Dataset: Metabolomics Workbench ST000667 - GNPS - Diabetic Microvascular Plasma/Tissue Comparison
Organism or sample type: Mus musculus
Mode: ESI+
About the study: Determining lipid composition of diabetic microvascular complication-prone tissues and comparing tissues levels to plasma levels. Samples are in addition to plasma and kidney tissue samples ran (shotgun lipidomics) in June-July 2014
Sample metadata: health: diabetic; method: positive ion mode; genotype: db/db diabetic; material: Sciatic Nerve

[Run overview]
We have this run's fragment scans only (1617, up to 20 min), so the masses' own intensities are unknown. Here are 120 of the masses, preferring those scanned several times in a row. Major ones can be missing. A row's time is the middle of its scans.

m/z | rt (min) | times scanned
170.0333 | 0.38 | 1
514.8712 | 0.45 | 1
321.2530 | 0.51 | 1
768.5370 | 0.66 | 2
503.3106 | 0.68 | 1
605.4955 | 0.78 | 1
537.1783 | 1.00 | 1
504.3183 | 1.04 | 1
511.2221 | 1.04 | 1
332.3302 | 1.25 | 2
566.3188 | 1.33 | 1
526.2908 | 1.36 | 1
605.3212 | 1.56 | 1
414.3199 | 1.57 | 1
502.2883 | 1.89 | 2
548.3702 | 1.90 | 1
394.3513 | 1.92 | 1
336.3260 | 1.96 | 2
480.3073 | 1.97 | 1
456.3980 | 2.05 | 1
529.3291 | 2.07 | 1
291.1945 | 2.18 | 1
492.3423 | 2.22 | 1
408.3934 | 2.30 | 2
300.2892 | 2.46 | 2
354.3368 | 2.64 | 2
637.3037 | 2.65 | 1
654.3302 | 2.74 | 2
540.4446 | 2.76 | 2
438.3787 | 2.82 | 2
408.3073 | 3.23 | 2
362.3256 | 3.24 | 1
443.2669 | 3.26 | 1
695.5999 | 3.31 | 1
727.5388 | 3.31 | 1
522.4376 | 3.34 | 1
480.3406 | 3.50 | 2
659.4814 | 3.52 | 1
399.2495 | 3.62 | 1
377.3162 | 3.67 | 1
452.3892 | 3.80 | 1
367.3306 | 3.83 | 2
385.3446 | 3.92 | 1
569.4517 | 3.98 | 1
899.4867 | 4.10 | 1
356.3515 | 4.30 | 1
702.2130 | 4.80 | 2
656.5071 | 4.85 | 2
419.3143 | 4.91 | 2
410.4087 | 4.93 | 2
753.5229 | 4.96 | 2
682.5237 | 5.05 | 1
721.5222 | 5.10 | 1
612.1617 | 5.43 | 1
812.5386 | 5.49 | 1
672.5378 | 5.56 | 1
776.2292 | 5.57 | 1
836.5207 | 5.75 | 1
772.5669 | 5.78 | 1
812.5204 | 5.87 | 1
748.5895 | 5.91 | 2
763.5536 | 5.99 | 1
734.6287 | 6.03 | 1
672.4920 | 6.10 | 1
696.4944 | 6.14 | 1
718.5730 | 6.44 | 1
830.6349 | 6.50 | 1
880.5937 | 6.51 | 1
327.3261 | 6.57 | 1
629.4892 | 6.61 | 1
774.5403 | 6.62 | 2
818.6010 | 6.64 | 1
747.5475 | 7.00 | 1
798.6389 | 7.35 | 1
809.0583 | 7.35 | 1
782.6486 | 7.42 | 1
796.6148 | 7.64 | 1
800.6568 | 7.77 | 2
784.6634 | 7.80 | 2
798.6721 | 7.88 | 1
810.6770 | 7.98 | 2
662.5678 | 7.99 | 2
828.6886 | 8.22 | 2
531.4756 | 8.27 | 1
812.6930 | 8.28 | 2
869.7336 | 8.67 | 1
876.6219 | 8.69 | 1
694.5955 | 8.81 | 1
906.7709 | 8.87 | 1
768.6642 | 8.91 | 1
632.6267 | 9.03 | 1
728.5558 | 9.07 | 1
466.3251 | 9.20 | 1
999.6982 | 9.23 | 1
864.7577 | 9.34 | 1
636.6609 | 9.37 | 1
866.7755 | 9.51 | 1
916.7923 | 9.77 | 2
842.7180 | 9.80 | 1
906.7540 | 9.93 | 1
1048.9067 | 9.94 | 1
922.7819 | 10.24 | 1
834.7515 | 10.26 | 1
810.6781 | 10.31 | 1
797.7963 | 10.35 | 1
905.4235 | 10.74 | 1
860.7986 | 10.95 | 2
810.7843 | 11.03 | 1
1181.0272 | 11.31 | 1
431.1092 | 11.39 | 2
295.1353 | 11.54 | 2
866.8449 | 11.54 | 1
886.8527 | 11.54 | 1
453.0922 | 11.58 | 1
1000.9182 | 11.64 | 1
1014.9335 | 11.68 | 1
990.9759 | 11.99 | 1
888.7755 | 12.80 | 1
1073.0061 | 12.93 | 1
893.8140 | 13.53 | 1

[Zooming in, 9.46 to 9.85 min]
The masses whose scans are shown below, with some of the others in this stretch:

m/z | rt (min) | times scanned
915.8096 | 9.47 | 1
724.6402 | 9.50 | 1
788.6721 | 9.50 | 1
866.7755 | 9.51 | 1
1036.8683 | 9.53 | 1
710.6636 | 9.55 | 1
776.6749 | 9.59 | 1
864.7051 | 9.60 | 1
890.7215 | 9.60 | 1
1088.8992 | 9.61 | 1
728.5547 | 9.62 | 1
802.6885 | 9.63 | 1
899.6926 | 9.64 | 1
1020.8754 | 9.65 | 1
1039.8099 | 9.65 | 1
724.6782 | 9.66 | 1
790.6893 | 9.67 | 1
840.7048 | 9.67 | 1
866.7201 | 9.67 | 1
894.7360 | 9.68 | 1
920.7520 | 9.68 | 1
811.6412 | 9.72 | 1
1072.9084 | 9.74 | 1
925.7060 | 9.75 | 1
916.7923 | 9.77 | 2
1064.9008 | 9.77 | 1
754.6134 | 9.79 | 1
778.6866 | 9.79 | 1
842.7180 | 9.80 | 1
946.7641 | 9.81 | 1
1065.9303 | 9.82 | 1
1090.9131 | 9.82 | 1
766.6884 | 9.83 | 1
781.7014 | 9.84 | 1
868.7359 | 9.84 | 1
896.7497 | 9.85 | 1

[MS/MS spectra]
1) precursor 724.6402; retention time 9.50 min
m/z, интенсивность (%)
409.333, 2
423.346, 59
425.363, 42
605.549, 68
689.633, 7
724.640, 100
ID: C44H86NO6+; most likely C44H82O6 as [M+NH4]+. No structure assigned. Likely class: Glycerolipids.
Peaks: m/z 423.346 C26H47O4+; m/z 425.363 C26H49O4+; m/z 605.549 C39H73O4+ (C5H13NO2 lost); m/z 724.640 C44H86NO6+ precursor

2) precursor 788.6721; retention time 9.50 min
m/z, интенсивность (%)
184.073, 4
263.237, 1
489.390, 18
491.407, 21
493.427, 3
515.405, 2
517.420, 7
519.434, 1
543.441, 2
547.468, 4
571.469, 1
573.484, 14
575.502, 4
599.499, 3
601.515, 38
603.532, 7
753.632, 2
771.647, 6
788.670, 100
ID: [M+NH4]+ of TG 46:4, C49H86O6 (rule-based lipid annotation).
Peaks: m/z 491.407 C31H55O4+; m/z 493.427 C31H57O4+; m/z 543.441 C35H59O4+; m/z 547.468 C35H63O4+; m/z 573.484 C37H65O4+; m/z 575.502 C37H67O4+; m/z 601.515 C39H69O4+ (C10H21NO2 lost); m/z 603.532 C39H71O4+ (C10H19NO2 lost); m/z 771.647 C49H87O6+ (NH3 lost); m/z 788.670 C49H90NO6+ precursor

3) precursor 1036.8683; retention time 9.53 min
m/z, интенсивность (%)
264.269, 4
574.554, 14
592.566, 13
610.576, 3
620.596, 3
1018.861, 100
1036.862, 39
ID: C62H118NO10+; most likely C62H117NO10 as [M+H]+. No structure assigned.
Peaks: m/z 264.269 C18H34N+; m/z 574.554 C38H72NO2+; m/z 592.566 C38H74NO3+; m/z 1018.861 C62H116NO9+ (H2O lost)

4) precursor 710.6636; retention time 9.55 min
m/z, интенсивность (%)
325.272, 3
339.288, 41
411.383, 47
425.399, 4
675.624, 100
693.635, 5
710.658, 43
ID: Lipid: DG 18:1_23:0 (C44H84O5, [M+NH4]+).
Peaks: m/z 339.288 C21H39O3+; m/z 411.383 C26H51O3+; m/z 425.399 C27H53O3+; m/z 675.624 C44H83O4+ (H2O + NH3 lost); m/z 693.635 C44H85O5+ (NH3 lost); m/z 710.658 C44H88NO5+ precursor

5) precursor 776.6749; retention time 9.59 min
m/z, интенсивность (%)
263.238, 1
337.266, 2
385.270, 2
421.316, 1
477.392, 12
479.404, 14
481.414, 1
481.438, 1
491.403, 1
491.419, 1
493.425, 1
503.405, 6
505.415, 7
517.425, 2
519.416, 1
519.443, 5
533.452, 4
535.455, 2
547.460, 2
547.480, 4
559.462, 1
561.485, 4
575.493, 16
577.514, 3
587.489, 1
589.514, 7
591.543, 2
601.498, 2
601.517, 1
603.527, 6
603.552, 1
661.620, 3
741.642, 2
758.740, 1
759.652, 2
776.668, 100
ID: Level 4: C48H90NO6+.
Peaks: m/z 263.238 C18H31O+; m/z 477.392 C30H53O4+; m/z 493.425 C31H57O4+; m/z 517.425 C33H57O4+; m/z 519.443 C33H59O4+; m/z 561.485 C36H65O4+; m/z 601.517 C39H69O4+ (C9H21NO2 lost); m/z 603.552 C36H75O6+ (C12H15N lost); m/z 741.642 C48H85O5+ (H2O + NH3 lost); m/z 759.652 C48H87O6+ (NH3 lost); m/z 776.668 C48H90NO6+ precursor

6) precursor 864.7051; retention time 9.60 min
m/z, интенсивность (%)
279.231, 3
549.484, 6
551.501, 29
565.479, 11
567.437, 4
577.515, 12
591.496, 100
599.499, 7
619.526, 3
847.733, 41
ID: Ion formula probably C55H94NO6+.
Peaks: m/z 549.484 C35H65O4+; m/z 551.501 C35H67O4+; m/z 565.479 C35H65O5+; m/z 577.515 C37H69O4+; m/z 591.496 C37H67O5+

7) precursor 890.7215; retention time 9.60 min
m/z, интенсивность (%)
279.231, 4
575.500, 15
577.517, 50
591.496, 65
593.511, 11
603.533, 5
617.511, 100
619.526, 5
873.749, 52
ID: Ion formula probably C57H96NO6+.
Peaks: m/z 279.231 C18H31O2+; m/z 575.500 C37H67O4+; m/z 577.517 C37H69O4+; m/z 591.496 C37H67O5+; m/z 593.511 C37H69O5+; m/z 603.533 C39H71O4+; m/z 617.511 C39H69O5+; m/z 619.526 C39H71O5+

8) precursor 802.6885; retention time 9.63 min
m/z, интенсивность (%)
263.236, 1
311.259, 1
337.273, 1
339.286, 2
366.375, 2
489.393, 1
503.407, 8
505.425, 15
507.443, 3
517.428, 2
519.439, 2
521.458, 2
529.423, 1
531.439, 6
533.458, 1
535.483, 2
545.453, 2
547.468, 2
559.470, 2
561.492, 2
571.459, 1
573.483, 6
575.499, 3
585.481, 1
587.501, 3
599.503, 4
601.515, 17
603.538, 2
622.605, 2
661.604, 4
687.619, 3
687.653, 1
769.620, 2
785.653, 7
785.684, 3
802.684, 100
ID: Precursor ion composition C50H92NO6+; no structure assigned.
Peaks: m/z 263.236 C18H31O+; m/z 311.259 C19H35O3+; m/z 337.273 C21H37O3+; m/z 366.375 C24H48NO+; m/z 489.393 C31H53O4+; m/z 503.407 C32H55O4+; m/z 505.425 C32H57O4+; m/z 507.443 C32H59O4+; m/z 517.428 C33H57O4+; m/z 519.439 C33H59O4+; m/z 521.458 C33H61O4+; m/z 529.423 C34H57O4+; m/z 531.439 C34H59O4+; m/z 533.458 C34H61O4+; m/z 545.453 C35H61O4+; m/z 547.468 C35H63O4+; m/z 559.470 C36H63O4+; m/z 561.492 C36H65O4+; m/z 587.501 C38H67O4+; m/z 599.503 C39H67O4+; m/z 601.515 C39H69O4+; m/z 603.538 C39H71O4+ (C11H21NO2 lost); m/z 687.653 C42H87O6+ (C8H5N lost); m/z 802.684 C50H92NO6+ precursor

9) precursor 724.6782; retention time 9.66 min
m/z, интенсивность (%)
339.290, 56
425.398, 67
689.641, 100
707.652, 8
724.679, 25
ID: diacylglycerol; DG 18:1_24:0; C45H86O5; [M+NH4]+.
Peaks: m/z 339.290 C21H39O3+; m/z 425.398 C27H53O3+; m/z 689.641 C45H85O4+ (H2O + NH3 lost); m/z 707.652 C45H87O5+ (NH3 lost); m/z 724.679 C45H90NO5+ precursor

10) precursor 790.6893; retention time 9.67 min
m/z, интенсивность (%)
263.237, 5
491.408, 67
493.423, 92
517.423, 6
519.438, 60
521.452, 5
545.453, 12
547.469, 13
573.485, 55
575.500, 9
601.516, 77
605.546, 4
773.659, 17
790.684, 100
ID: Level 3: TG 46:3 | C49H88O6 | [M+NH4]+. Only the total of carbons and double bonds is known.
Peaks: m/z 263.237 C18H31O+; m/z 491.408 C31H55O4+; m/z 493.423 C31H57O4+; m/z 517.423 C33H57O4+; m/z 519.438 C33H59O4+; m/z 545.453 C35H61O4+; m/z 547.469 C35H63O4+; m/z 573.485 C37H65O4+; m/z 575.500 C37H67O4+; m/z 601.516 C39H69O4+ (C10H23NO2 lost); m/z 605.546 C39H73O4+ (C10H19NO2 lost); m/z 790.684 C49H92NO6+ precursor

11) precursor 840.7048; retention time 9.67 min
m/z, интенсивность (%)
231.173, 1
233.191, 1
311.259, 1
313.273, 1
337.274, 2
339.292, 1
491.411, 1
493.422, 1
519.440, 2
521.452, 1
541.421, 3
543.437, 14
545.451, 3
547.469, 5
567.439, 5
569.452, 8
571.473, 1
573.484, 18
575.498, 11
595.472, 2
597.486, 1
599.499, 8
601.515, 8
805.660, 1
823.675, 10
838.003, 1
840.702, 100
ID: Ion formula C53H94NO6+; adduct and structure open.
Peaks: m/z 233.191 C16H25O+; m/z 311.259 C19H35O3+; m/z 337.274 C21H37O3+; m/z 491.411 C31H55O4+; m/z 493.422 C31H57O4+; m/z 519.440 C33H59O4+; m/z 543.437 C35H59O4+; m/z 547.469 C35H63O4+; m/z 567.439 C37H59O4+; m/z 571.473 C37H63O4+; m/z 573.484 C37H65O4+; m/z 595.472 C39H63O4+; m/z 597.486 C39H65O4+; m/z 601.515 C39H69O4+; m/z 840.702 C53H94NO6+ precursor

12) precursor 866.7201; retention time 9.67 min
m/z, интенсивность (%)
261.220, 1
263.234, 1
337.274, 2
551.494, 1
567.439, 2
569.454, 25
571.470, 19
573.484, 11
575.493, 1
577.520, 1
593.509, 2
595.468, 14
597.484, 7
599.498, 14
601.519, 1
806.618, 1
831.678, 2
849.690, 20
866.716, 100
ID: The ion is best explained as C55H96NO6+.
Peaks: m/z 261.220 C18H29O+; m/z 337.274 C21H37O3+; m/z 567.439 C37H59O4+; m/z 569.454 C37H61O4+; m/z 571.470 C37H63O4+; m/z 573.484 C37H65O4+; m/z 577.520 C37H69O4+; m/z 595.468 C39H63O4+; m/z 597.484 C39H65O4+; m/z 866.716 C55H96NO6+ precursor

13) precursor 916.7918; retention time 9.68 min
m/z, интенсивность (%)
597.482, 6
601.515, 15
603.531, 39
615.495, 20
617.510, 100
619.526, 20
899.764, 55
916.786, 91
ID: Level 3: C57H102O7 | [M+NH4]+ | TG 54:4;O or isomer.
Peaks: m/z 601.515 C39H69O4+; m/z 603.531 C39H71O4+; m/z 617.510 C39H69O5+; m/z 619.526 C39H71O5+; m/z 899.764 C57H103O7+ (NH3 lost)

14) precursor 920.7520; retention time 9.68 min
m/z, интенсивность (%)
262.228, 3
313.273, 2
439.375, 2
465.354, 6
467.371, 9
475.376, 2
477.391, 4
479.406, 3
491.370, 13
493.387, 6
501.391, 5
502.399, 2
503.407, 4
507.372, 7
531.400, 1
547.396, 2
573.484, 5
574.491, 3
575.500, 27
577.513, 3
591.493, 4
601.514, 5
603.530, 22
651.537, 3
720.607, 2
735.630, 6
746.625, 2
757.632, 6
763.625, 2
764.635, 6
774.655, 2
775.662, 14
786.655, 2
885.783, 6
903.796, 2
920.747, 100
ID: Ion formula probably C59H100NO6+. What was isolated is the M+2 isotope of that ion.

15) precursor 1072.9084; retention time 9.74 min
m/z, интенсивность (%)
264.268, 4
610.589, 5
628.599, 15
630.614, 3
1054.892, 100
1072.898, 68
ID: Ion formula C66H122NO9+; adduct and structure open.

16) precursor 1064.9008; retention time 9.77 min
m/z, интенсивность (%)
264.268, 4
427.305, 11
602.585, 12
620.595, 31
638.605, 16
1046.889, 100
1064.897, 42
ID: C64H122NO10+; most likely C64H121NO10 as [M+H]+. No structure assigned.
Peaks: m/z 427.305 C24H43O6+; m/z 602.585 C40H76NO2+; m/z 620.595 C40H78NO3+; m/z 638.605 C40H80NO4+; m/z 1046.889 C64H120NO9+ (H2O lost); m/z 1064.897 C64H122NO10+ precursor
Structure candidates for C64H121NO10 [M+H]+, most likely first: 0.29 CCCCCCC=CCCCCCCCCCC(=O)OC1C(OCC(NC(=O)C(O)CCCCCCCCCCCCCCCCCCCC)C(O)C=CCCCCCCCCCCCCC)OC(CO)C(O)C1O; 0.71 none of these

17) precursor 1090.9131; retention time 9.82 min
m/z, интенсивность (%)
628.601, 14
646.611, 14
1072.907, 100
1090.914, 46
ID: Tentatively CCCCCCC=CCCCCCCCCCC(=O)OC1C(OCC(NC(=O)C(O)CCCCCCCCCCCCCCC=CCCCCCCCC)C(O)C=CCCCCCCCCCCC)OC(CO)C(O)C1O or a related isomer (C66H123NO10, [M+H]+).
Peaks: m/z 628.601 C42H78NO2+; m/z 646.611 C42H80NO3+; m/z 1072.907 C66H122NO9+ (H2O lost); m/z 1090.914 C66H124NO10+ precursor

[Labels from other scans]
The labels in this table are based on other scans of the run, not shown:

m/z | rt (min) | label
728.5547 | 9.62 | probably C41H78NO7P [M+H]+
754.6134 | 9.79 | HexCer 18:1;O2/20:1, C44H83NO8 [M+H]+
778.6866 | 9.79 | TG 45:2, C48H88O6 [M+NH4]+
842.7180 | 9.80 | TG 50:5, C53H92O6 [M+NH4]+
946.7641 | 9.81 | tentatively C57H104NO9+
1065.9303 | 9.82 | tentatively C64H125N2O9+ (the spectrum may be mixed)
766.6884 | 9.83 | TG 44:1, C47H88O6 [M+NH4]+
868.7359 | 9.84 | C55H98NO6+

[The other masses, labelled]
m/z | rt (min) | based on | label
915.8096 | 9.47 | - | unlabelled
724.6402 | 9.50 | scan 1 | probably C44H82O6 [M+NH4]+
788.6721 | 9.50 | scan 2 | TG 46:4, C49H86O6 [M+NH4]+
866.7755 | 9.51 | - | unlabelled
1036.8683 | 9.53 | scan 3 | probably C62H117NO10 [M+H]+
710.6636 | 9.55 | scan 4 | DG 18:1_23:0, C44H84O5 [M+NH4]+
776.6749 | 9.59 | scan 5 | C48H90NO6+
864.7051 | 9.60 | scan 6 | tentatively C55H94NO6+
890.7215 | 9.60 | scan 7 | tentatively C57H96NO6+
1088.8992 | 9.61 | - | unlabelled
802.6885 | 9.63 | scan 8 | C50H92NO6+
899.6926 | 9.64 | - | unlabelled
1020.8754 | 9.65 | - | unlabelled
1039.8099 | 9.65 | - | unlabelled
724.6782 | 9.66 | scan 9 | DG 18:1_24:0, C45H86O5 [M+NH4]+
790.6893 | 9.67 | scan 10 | TG 46:3, C49H88O6 [M+NH4]+
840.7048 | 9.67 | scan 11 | C53H94NO6+
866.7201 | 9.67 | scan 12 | C55H96NO6+
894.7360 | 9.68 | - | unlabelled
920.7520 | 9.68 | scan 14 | perhaps an isotope peak of C59H100NO6+
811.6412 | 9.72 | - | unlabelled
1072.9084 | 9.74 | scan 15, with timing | probably [M+H-H2O]+ of the molecule that gives 1090.9131 (C66H123NO10)
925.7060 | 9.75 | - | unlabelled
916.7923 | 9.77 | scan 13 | tentatively TG 54:4;O or an isomer, C57H102O7 [M+NH4]+
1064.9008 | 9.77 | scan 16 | probably C64H121NO10 [M+H]+
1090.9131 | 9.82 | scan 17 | tentatively CCCCCCC=CCCCCCCCCCC(=O)OC1C(OCC(NC(=O)C(O)CCCCCCCCCCCCCCC=CCCCCCCCC)C(O)C=CCCCCCCCCCCC)OC(CO)C(O)C1O or an isomer, C66H123NO10 [M+H]+
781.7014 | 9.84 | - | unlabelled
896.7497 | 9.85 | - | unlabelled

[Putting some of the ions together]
- At 9.82 min, 2 masses probably come from one molecule, tentatively CCCCCCC=CCCCCCCCCCC(=O)OC1C(OCC(NC(=O)C(O)CCCCCCCCCCCCCCC=CCCCCCCCC)C(O)C=CCCCCCCCCCCC)OC(CO)C(O)C1O or an isomer (C66H123NO10): 1090.9131 [M+H]+ and 1072.9084 [M+H-H2O]+.